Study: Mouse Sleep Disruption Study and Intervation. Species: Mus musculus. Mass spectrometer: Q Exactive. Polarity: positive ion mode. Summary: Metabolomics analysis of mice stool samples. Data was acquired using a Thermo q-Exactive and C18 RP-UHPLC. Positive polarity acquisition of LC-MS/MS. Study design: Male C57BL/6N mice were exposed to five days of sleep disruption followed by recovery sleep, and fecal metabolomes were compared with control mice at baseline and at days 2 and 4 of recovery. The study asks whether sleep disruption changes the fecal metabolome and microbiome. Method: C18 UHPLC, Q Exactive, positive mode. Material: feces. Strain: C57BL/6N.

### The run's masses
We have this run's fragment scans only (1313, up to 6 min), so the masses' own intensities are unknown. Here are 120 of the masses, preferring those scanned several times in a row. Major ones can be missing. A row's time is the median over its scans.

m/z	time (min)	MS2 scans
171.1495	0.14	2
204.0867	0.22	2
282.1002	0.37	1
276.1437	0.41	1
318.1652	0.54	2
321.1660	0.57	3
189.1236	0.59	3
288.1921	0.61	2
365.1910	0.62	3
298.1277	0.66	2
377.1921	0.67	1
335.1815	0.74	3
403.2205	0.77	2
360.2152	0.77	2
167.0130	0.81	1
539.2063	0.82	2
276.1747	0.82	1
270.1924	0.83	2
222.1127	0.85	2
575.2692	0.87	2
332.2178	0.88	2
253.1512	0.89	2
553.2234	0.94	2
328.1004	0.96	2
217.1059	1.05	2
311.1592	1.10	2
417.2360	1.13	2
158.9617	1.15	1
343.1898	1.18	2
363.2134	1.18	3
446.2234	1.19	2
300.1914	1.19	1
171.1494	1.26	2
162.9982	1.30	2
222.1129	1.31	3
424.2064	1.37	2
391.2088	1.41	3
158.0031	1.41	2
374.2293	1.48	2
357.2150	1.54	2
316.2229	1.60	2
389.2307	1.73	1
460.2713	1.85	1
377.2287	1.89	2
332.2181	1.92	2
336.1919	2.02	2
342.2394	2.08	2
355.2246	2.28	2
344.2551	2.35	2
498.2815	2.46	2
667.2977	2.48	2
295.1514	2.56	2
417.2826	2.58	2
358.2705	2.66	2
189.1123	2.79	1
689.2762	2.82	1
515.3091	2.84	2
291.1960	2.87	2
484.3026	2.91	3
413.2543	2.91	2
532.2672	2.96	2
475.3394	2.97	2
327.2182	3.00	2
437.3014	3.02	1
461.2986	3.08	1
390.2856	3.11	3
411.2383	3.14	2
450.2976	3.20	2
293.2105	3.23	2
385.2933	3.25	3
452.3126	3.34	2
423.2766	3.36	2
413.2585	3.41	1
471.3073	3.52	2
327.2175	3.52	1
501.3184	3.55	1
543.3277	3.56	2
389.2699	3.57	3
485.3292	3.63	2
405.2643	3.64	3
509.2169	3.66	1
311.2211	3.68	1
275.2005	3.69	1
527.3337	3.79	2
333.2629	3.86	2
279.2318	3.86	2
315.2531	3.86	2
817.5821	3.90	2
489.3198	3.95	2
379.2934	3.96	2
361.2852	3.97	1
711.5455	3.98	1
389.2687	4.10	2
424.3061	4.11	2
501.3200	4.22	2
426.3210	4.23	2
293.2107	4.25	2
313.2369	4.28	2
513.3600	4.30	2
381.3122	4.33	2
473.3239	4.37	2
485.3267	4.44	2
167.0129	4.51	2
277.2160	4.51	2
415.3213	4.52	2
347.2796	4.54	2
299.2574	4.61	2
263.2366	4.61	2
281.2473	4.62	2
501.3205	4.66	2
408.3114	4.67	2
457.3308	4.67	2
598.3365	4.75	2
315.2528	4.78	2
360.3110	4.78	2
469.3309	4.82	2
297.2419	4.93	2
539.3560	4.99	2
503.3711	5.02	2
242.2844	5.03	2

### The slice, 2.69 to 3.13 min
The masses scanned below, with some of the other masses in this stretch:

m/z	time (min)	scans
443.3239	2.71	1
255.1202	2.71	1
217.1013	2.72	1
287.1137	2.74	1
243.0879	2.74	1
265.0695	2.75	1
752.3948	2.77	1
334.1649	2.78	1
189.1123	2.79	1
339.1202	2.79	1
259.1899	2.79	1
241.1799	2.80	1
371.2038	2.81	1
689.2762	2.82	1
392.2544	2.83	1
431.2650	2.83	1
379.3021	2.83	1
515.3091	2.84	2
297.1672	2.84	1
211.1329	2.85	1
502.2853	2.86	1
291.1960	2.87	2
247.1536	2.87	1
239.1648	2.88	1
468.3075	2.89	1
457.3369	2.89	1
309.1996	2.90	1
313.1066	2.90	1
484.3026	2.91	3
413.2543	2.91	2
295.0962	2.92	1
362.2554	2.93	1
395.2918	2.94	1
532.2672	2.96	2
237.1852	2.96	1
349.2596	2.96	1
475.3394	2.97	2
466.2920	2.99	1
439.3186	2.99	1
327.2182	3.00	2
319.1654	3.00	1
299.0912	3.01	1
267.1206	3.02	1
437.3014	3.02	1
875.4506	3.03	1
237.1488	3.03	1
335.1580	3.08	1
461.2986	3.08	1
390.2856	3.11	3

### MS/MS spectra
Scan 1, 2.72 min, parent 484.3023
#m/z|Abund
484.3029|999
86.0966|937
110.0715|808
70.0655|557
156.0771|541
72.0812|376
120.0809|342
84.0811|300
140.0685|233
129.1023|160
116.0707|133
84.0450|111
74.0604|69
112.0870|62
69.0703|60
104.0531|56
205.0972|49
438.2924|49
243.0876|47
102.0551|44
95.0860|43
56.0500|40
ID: Tentative composition C24H42N3O7+. The call may need more than this one scan.
Peaks:
- 484.3029 = C24H42N3O7+ (precursor)
- 243.0876 = C11H15O6+
- 205.0972 = C11H13N2O2+
- 156.0771 = C6H10N3O2+
- 129.1023 = C6H13N2O+
- 120.0809 = C8H10N+
- 116.0707 = C5H10NO2+
- 112.0870 = C5H10N3+
- 110.0715 = C5H8N3+
- 102.0551 = C4H8NO2+
- 95.0860 = C7H11+
- 86.0966 = C5H12N+
- 84.0811 = C5H10N+
- 84.0450 = C4H6NO+
- 74.0604 = C3H8NO+
- 72.0812 = C4H10N+
- 70.0655 = C4H8N+
- 69.0703 = C5H9+
- 56.0500 = C3H6N+

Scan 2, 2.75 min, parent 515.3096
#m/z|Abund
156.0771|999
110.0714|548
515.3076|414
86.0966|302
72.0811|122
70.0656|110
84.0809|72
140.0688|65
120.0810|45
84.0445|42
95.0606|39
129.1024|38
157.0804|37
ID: Small ions: 86.0966 C5H12N+, 84.0809 C5H10N+, 72.0811 C4H10N+, 70.0656 C4H8N+. No confident formula. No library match.

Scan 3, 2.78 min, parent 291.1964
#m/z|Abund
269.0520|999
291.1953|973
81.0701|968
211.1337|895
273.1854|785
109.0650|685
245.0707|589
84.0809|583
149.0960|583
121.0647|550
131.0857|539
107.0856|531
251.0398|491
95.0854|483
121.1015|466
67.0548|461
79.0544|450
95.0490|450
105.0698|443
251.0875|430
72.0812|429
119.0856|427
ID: Precursor loses H2O to 273.1854. Small ions: 131.0857 C10H11+, 121.1015 C9H13+, 119.0856 C9H11+, 107.0856 C8H11+, 105.0698 C8H9+, 95.0854 C7H11+, 84.0809 C5H10N+, 81.0701 C6H9+, 79.0544 C6H7+, 72.0812 C4H10N+, 67.0548 C5H7+. No confident formula. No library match.

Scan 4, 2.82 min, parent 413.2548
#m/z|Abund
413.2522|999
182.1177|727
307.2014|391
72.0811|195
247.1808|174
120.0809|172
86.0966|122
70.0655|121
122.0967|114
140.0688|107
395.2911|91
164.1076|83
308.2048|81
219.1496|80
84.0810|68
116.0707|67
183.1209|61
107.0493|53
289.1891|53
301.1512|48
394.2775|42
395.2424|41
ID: Composition C23H33N4O3+; not identified further. Another ion of the same compound would help confirm this.
Peaks:
- 413.2522 = C23H33N4O3+ (precursor)
- 395.2424 = C23H31N4O2+ (H2O lost)
- 307.2014 = C17H27N2O3+
- 247.1808 = C15H23N2O+
- 219.1496 = C13H19N2O+
- 182.1177 = C10H16NO2+
- 164.1076 = C10H14NO+
- 140.0688 = C5H8N4O+•
- 122.0967 = C8H12N+
- 120.0809 = C8H10N+
- 116.0707 = C5H10NO2+
- 107.0493 = C7H7O+
- 86.0966 = C5H12N+
- 84.0810 = C5H10N+
- 72.0811 = C4H10N+
- 70.0655 = C4H8N+

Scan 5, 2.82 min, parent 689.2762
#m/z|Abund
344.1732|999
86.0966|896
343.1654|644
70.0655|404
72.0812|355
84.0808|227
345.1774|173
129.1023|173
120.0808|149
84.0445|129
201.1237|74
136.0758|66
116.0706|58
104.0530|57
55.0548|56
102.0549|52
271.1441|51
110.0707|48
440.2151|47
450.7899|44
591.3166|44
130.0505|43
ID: Small ions: 120.0808 C8H10N+, 116.0706 C5H10NO2+, 102.0549 C4H8NO2+, 86.0966 C5H12N+, 84.0808 C5H10N+, 84.0445 C4H6NO+, 72.0812 C4H10N+, 70.0655 C4H8N+, 55.0548 C4H7+. Ranked ion formulas (unconfirmed): C30H45N2O16+ 0.13. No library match.

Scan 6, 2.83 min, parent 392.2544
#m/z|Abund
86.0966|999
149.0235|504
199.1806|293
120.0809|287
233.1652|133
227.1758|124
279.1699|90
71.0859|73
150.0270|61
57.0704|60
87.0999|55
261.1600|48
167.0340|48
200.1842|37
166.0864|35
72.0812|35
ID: Tentatively Leu-Leu-Phe, CC(C)CC(N)C(=O)NC(CC(C)C)C(=O)NC(Cc1ccccc1)C(=O)O or a related isomer (C21H33N3O4, [M+H]+). Likely class: Polypeptides.
Ranked candidates for C21H33N3O4 [M+H]+:
- Leu-Leu-Phe, CC(C)CC(N)C(=O)NC(CC(C)C)C(=O)NC(Cc1ccccc1)C(=O)O: 0.23
- Leu-Ile-Phe, CCC(C)C(NC(=O)C(N)CC(C)C)C(=O)NC(Cc1ccccc1)C(=O)O: 0.10
- Ile-Leu-Phe, CCC(C)C(N)C(=O)NC(CC(C)C)C(=O)NC(Cc1ccccc1)C(=O)O: 0.06
- Ile-Ile-Phe, CCC(C)C(N)C(=O)NC(C(=O)NC(Cc1ccccc1)C(=O)O)C(C)CC: 0.06
- not listed: 0.55
Peaks:
- 279.1699 = C15H23N2O3+
- 261.1600 = C15H21N2O2+
- 233.1652 = C14H21N2O+
- 227.1758 = C12H23N2O2+
- 199.1806 = C11H23N2O+
- 167.0340 = C8H7O4+
- 149.0235 = C8H5O3+
- 120.0809 = C8H10N+
- 86.0966 = C5H12N+
- 71.0859 = C5H11+
- 57.0704 = C4H9+

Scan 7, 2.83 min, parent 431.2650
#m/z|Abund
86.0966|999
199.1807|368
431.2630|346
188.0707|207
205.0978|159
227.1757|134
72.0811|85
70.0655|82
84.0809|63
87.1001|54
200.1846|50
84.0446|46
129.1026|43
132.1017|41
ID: Ion C23H35N4O4+, likely [M+H]+ of C23H34N4O4; structure open. Likely class: Polypeptides.
Ranked candidates for C23H34N4O4 [M+H]+:
- CC(C)CC(N)C(=O)NC(CC(C)C)C(=O)NC(Cc1c[nH]c2ccccc12)C(=O)O: 0.17
- CCC(C)C(N)C(=O)NC(CC(C)C)C(=O)NC(Cc1c[nH]c2ccccc12)C(=O)O: 0.12
- CCC(C)C(NC(=O)C(N)CC(C)C)C(=O)NC(Cc1c[nH]c2ccccc12)C(=O)O: 0.10
- CCC(C)C(N)C(=O)NC(C(=O)NC(Cc1c[nH]c2ccccc12)C(=O)O)C(C)CC: 0.08
- not listed: 0.53
Peaks:
- 431.2630 = C23H35N4O4+ (precursor)
- 227.1757 = C12H23N2O2+
- 205.0978 = C11H13N2O2+
- 199.1807 = C11H23N2O+
- 188.0707 = C11H10NO2+
- 132.1017 = C6H14NO2+
- 129.1026 = C6H13N2O+
- 86.0966 = C5H12N+
- 84.0809 = C5H10N+
- 84.0446 = C4H6NO+
- 72.0811 = C4H10N+
- 70.0655 = C4H8N+

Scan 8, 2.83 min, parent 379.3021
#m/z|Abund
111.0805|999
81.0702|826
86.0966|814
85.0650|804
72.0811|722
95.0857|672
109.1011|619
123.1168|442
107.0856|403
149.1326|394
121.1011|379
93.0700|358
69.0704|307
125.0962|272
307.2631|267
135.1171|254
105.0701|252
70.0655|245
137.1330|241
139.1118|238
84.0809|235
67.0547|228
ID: Small ions: 149.1326 C11H17+, 137.1330 C10H17+, 135.1171 C10H15+, 123.1168 C9H15+, 121.1011 C9H13+, 109.1011 C8H13+, 107.0856 C8H11+, 105.0701 C8H9+, 95.0857 C7H11+, 93.0700 C7H9+, 86.0966 C5H12N+, 84.0809 C5H10N+, 81.0702 C6H9+, 72.0811 C4H10N+, 70.0655 C4H8N+, 69.0704 C5H9+, 67.0547 C5H7+. No confident formula. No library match.

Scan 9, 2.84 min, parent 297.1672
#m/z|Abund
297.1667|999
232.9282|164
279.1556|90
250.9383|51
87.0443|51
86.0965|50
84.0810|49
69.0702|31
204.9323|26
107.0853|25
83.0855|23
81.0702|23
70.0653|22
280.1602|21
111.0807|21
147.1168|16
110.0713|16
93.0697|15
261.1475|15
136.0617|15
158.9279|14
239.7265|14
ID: Precursor loses H2O to 279.1556. Small ions: 147.1168 C11H15+, 107.0853 C8H11+, 93.0697 C7H9+, 87.0443 C4H7O2+, 86.0965 C5H12N+, 84.0810 C5H10N+, 83.0855 C6H11+, 81.0702 C6H9+, 70.0653 C4H8N+, 69.0702 C5H9+. No confident formula. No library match.

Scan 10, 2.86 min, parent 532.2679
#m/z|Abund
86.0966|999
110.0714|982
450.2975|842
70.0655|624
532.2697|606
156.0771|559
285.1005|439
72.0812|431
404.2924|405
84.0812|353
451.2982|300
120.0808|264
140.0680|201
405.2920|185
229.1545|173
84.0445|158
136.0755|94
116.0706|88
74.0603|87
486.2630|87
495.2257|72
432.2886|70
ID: Small ions: 120.0808 C8H10N+, 116.0706 C5H10NO2+, 86.0966 C5H12N+, 84.0812 C5H10N+, 84.0445 C4H6NO+, 74.0603 C3H8NO+, 72.0812 C4H10N+, 70.0655 C4H8N+. No confident formula. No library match.

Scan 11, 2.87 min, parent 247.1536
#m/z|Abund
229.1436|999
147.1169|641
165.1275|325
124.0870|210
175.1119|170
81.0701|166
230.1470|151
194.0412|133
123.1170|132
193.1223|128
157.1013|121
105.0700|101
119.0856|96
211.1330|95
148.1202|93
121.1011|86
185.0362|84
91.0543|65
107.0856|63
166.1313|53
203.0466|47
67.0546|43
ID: Ion C12H23O5+, likely [M+H]+ of C12H22O5; structure open.
Peaks:
- 229.1436 = C12H21O4+ (H2O lost)
- 211.1330 = C12H19O3+ (2 H2O lost)
- 193.1223 = C12H17O2+ (3 H2O lost)
- 175.1119 = C12H15O+
- 165.1275 = C11H17O+
- 157.1013 = C12H13+
- 147.1169 = C11H15+
- 123.1170 = C9H15+
- 121.1011 = C9H13+
- 119.0856 = C9H11+
- 107.0856 = C8H11+
- 105.0700 = C8H9+
- 91.0543 = C7H7+
- 81.0701 = C6H9+
- 67.0546 = C5H7+

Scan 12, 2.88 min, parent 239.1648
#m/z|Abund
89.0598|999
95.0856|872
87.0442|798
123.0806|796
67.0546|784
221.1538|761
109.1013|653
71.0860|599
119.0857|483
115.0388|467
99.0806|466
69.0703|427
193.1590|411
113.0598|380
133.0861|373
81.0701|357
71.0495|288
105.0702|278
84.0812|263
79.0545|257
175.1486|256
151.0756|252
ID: Formula only (level 4): ion C14H23O3+; adduct uncertain.
Peaks:
- 221.1538 = C14H21O2+ (H2O lost)
- 193.1590 = C13H21O+ (CH2O2 lost)
- 175.1486 = C13H19+ (CH2O2 + H2O lost)
- 151.0756 = C9H11O2+ (C5H12O lost)
- 123.0806 = C8H11O+
- 119.0857 = C9H11+
- 115.0388 = C5H7O3+
- 113.0598 = C6H9O2+
- 109.1013 = C8H13+
- 105.0702 = C8H9+
- 99.0806 = C6H11O+
- 95.0856 = C7H11+
- 87.0442 = C4H7O2+
- 81.0701 = C6H9+
- 79.0545 = C6H7+
- 71.0860 = C5H11+
- 71.0495 = C4H7O+
- 69.0703 = C5H9+
- 67.0546 = C5H7+

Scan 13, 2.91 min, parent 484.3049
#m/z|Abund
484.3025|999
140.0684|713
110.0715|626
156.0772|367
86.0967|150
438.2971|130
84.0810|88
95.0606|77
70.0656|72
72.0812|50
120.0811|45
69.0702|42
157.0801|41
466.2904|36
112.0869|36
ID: Tentative composition C24H42N3O7+. A better scan would help confirm this.
Peaks:
- 484.3025 = C24H42N3O7+ (precursor)
- 466.2904 = C24H40N3O6+ (H2O lost)
- 438.2971 = C23H40N3O5+ (CH2O2 lost)
- 156.0772 = C6H10N3O2+
- 120.0811 = C8H10N+
- 112.0869 = C5H10N3+
- 110.0715 = C5H8N3+
- 95.0606 = C5H7N2+
- 86.0967 = C5H12N+
- 84.0810 = C5H10N+
- 72.0812 = C4H10N+
- 70.0656 = C4H8N+
- 69.0702 = C5H9+

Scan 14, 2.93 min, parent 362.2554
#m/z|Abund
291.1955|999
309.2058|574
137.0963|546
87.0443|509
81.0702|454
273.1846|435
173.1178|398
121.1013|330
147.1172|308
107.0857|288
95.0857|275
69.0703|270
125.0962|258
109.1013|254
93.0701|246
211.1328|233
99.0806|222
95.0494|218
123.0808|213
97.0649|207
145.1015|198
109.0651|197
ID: Ion C18H36NO6+, likely [M+NH4]+ of C18H32O6; structure open.
Ranked candidates for C18H32O6 [M+NH4]+:
- delta14-10-PhytoF, CCC(O)C=CC1OC(C(O)CCCCCCCC(=O)O)CC1O: 0.13
- delta14-9-PhytoF, CCC(O)C=CC(O)C1CC(O)C(CCCCCCCC(=O)O)O1: 0.09
- delta10-13-PhytoF, CCC1OC(C(O)C=CC(O)CCCCCCCC(=O)O)CC1O: 0.04
- FA 18:2+4O, CCC(O)C1CC(O)C(C=CC(O)CCCCCCCC(=O)O)O1: 0.04
- not listed: 0.70
Peaks:
- 309.2058 = C18H29O4+ (2 H2O + NH3 lost)
- 291.1955 = C18H27O3+
- 273.1846 = C18H25O2+
- 173.1178 = C9H17O3+
- 147.1172 = C11H15+
- 145.1015 = C11H13+
- 137.0963 = C9H13O+
- 125.0962 = C8H13O+
- 123.0808 = C8H11O+
- 121.1013 = C9H13+
- 109.1013 = C8H13+
- 109.0651 = C7H9O+
- 107.0857 = C8H11+
- 99.0806 = C6H11O+
- 97.0649 = C6H9O+
- 95.0857 = C7H11+
- 95.0494 = C6H7O+
- 93.0701 = C7H9+
- 87.0443 = C4H7O2+
- 81.0702 = C6H9+
- 69.0703 = C5H9+

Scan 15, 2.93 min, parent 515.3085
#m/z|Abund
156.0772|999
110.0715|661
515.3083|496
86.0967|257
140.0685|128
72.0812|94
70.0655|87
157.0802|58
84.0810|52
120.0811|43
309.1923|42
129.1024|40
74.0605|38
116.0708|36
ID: Small ions: 86.0967 C5H12N+, 84.0810 C5H10N+, 72.0812 C4H10N+, 70.0655 C4H8N+. No confident formula. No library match.

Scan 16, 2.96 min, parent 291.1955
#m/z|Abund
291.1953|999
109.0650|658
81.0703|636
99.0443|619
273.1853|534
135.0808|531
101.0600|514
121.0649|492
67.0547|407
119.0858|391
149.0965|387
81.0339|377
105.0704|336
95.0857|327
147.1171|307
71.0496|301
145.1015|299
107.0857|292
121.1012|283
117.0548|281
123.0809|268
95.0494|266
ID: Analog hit: FA 18:3;O2 | [M+H-H2O]+ | delta -2.0157 | -H2. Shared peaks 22, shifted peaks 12. That gives C18H27O3+. The link is tentative.
Peaks:
- 291.1953 = C18H27O3+ (precursor)
- 273.1853 = C18H25O2+ (H2O lost)
- 149.0965 = C10H13O+
- 147.1171 = C11H15+
- 145.1015 = C11H13+
- 135.0808 = C9H11O+
- 123.0809 = C8H11O+
- 121.1012 = C9H13+
- 121.0649 = C8H9O+
- 119.0858 = C9H11+
- 109.0650 = C7H9O+
- 107.0857 = C8H11+
- 105.0704 = C8H9+
- 95.0857 = C7H11+
- 95.0494 = C6H7O+
- 81.0703 = C6H9+
- 81.0339 = C5H5O+
- 71.0496 = C4H7O+
- 67.0547 = C5H7+

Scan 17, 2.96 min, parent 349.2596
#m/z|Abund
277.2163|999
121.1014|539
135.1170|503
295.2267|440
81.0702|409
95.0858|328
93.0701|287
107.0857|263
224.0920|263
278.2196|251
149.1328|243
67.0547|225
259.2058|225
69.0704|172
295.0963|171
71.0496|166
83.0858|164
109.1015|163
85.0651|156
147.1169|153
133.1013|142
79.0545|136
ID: Ion C18H37O6+, likely [M+H]+ of C18H36O6; structure open. Likely class: Fatty Acyls.
Ranked candidates for C18H36O6 [M+H]+:
- 9,10,12,13-Tetrahydroxyoctadecanoic acid, CCCCCC(O)C(O)CC(O)C(O)CCCCCCCC(=O)O: 0.19
- O=C(O)CCCCCCCC(O)CCC(O)C(O)CCCCCO (in silico): 0.05
- not listed: 0.76
Peaks:
- 295.2267 = C18H31O3+ (3 H2O lost)
- 277.2163 = C18H29O2+
- 259.2058 = C18H27O+
- 149.1328 = C11H17+
- 147.1169 = C11H15+
- 135.1170 = C10H15+
- 133.1013 = C10H13+
- 121.1014 = C9H13+
- 109.1015 = C8H13+
- 107.0857 = C8H11+
- 95.0858 = C7H11+
- 93.0701 = C7H9+
- 85.0651 = C5H9O+
- 83.0858 = C6H11+
- 81.0702 = C6H9+
- 79.0545 = C6H7+
- 71.0496 = C4H7O+
- 69.0704 = C5H9+
- 67.0547 = C5H7+

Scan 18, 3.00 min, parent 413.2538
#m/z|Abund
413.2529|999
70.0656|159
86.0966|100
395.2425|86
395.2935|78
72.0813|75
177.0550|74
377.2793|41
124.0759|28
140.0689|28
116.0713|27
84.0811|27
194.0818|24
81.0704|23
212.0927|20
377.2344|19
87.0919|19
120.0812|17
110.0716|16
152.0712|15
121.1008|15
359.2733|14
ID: Precursor loses H2O to 395.2425, 2 H2O to 377.2344. Ranked ion formulas (unconfirmed): C23H33N4O3+ 0.50. The first would be C23H32N4O3 as [M+H]+. Under C23H33N4O3+: assigned ions: 395.2425 C23H31N4O2+, 377.2344 C23H29N4O+, 194.0818 C10H12NO3+, 177.0550 C10H9O3+, 152.0712 C8H10NO2+, 124.0759 C7H10NO+, 121.1008 C9H13+, 120.0812 C8H10N+, 116.0713 C5H10NO2+, 110.0716 C5H8N3+, 87.0919 C4H11N2+, 86.0966 C5H12N+, 84.0811 C5H10N+, 81.0704 C6H9+, 72.0813 C4H10N+, 70.0656 C4H8N+. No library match.

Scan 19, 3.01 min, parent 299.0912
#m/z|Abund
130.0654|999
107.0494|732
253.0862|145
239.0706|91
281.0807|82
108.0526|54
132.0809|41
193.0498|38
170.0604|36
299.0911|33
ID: Ion C17H15O5+, likely [M+H]+ of C17H14O5; structure open. Much of the strong signal is not assigned to this ion.

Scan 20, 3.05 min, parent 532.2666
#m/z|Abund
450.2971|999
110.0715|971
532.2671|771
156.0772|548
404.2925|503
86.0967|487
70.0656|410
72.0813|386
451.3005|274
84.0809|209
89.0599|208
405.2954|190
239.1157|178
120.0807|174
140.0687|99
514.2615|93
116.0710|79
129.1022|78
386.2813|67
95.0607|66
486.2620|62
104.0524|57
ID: Small ions: 120.0807 C8H10N+, 116.0710 C5H10NO2+, 95.0607 C5H7N2+, 89.0599 C4H9O2+, 86.0967 C5H12N+, 84.0809 C5H10N+, 72.0813 C4H10N+, 70.0656 C4H8N+. Ranked ion formulas (unconfirmed): C24H42N3O8S+ 0.18. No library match.

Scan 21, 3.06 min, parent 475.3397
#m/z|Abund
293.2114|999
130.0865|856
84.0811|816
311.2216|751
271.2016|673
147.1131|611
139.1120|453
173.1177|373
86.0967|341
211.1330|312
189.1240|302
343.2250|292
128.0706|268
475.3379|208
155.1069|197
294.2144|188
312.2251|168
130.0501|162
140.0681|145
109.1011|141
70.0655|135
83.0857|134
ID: Small ions: 130.0501 C5H8NO3+, 109.1011 C8H13+, 86.0967 C5H12N+, 84.0811 C5H10N+, 83.0857 C6H11+, 70.0655 C4H8N+. No confident formula. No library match.

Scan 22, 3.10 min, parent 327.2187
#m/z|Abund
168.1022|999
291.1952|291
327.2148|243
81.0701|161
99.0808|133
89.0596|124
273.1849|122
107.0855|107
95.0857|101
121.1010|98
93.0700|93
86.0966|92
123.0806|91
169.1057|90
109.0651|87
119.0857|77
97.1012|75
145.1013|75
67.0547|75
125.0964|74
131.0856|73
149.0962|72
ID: Tentative composition C18H31O5+. A better scan would help confirm this.
Peaks:
- 327.2148 = C18H31O5+ (precursor)
- 291.1952 = C18H27O3+ (2 H2O lost)
- 273.1849 = C18H25O2+ (3 H2O lost)
- 149.0962 = C10H13O+
- 145.1013 = C11H13+
- 131.0856 = C10H11+
- 125.0964 = C8H13O+
- 123.0806 = C8H11O+
- 121.1010 = C9H13+
- 119.0857 = C9H11+
- 109.0651 = C7H9O+
- 107.0855 = C8H11+
- 99.0808 = C6H11O+
- 97.1012 = C7H13+
- 95.0857 = C7H11+
- 93.0700 = C7H9+
- 81.0701 = C6H9+
- 67.0547 = C5H7+

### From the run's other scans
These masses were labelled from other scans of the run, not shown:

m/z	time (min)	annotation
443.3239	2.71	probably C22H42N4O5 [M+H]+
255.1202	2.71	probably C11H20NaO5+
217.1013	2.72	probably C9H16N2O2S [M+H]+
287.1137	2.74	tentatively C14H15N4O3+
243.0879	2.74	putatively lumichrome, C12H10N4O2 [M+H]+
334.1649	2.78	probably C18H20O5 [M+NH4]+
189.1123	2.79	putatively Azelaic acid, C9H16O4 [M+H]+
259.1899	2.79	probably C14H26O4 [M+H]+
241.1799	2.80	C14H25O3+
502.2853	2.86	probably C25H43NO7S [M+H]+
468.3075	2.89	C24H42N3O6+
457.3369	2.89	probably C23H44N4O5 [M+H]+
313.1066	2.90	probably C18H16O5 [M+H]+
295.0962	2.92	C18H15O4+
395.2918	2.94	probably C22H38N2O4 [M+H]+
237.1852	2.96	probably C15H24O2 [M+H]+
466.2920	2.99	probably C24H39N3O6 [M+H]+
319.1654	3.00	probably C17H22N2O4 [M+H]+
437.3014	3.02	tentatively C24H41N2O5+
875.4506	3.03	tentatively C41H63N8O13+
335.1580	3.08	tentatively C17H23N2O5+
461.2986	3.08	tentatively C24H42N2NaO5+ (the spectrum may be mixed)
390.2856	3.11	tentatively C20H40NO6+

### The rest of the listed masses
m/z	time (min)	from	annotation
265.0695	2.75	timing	probably [M+Na]+ of the molecule that gives 243.0879 (putatively lumichrome)
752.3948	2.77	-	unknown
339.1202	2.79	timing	probably [M+Na]+ of the molecule that gives 334.1649 (C18H20O5)
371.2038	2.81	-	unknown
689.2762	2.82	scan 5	unknown
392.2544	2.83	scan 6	tentatively Leu-Leu-Phe or an isomer, C21H33N3O4 [M+H]+
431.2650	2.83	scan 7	probably C23H34N4O4 [M+H]+
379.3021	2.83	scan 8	unknown
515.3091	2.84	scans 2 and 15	unknown
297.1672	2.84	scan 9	unknown
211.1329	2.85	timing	probably [M+H-2H2O]+ of the molecule that gives 247.1536 (C12H22O5)
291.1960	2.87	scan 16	C18H27O3+
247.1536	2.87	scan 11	probably C12H22O5 [M+H]+
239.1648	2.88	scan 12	C14H23O3+
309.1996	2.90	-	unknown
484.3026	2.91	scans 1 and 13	tentatively C24H42N3O7+
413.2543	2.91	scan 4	probably C23H33N4O3+
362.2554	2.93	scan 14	probably C18H32O6 [M+NH4]+
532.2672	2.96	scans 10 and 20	unknown
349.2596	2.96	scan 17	probably C18H36O6 [M+H]+
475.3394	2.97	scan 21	unknown
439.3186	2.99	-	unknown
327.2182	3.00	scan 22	tentatively C18H31O5+
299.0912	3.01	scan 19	probably C17H14O5 [M+H]+ (the spectrum may be mixed)
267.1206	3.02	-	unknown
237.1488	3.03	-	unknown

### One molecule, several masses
- At 2.74 min, 2 masses probably come from one molecule, putatively lumichrome (C12H10N4O2): 243.0879 [M+H]+ and 265.0695 [M+Na]+.
- At 2.78 min, 2 masses probably come from one molecule, C18H20O5: 334.1649 [M+NH4]+ and 339.1202 [M+Na]+.
- At 2.87 min, 2 masses probably come from one molecule, C12H22O5: 247.1536 [M+H]+ and 211.1329 [M+H-2H2O]+.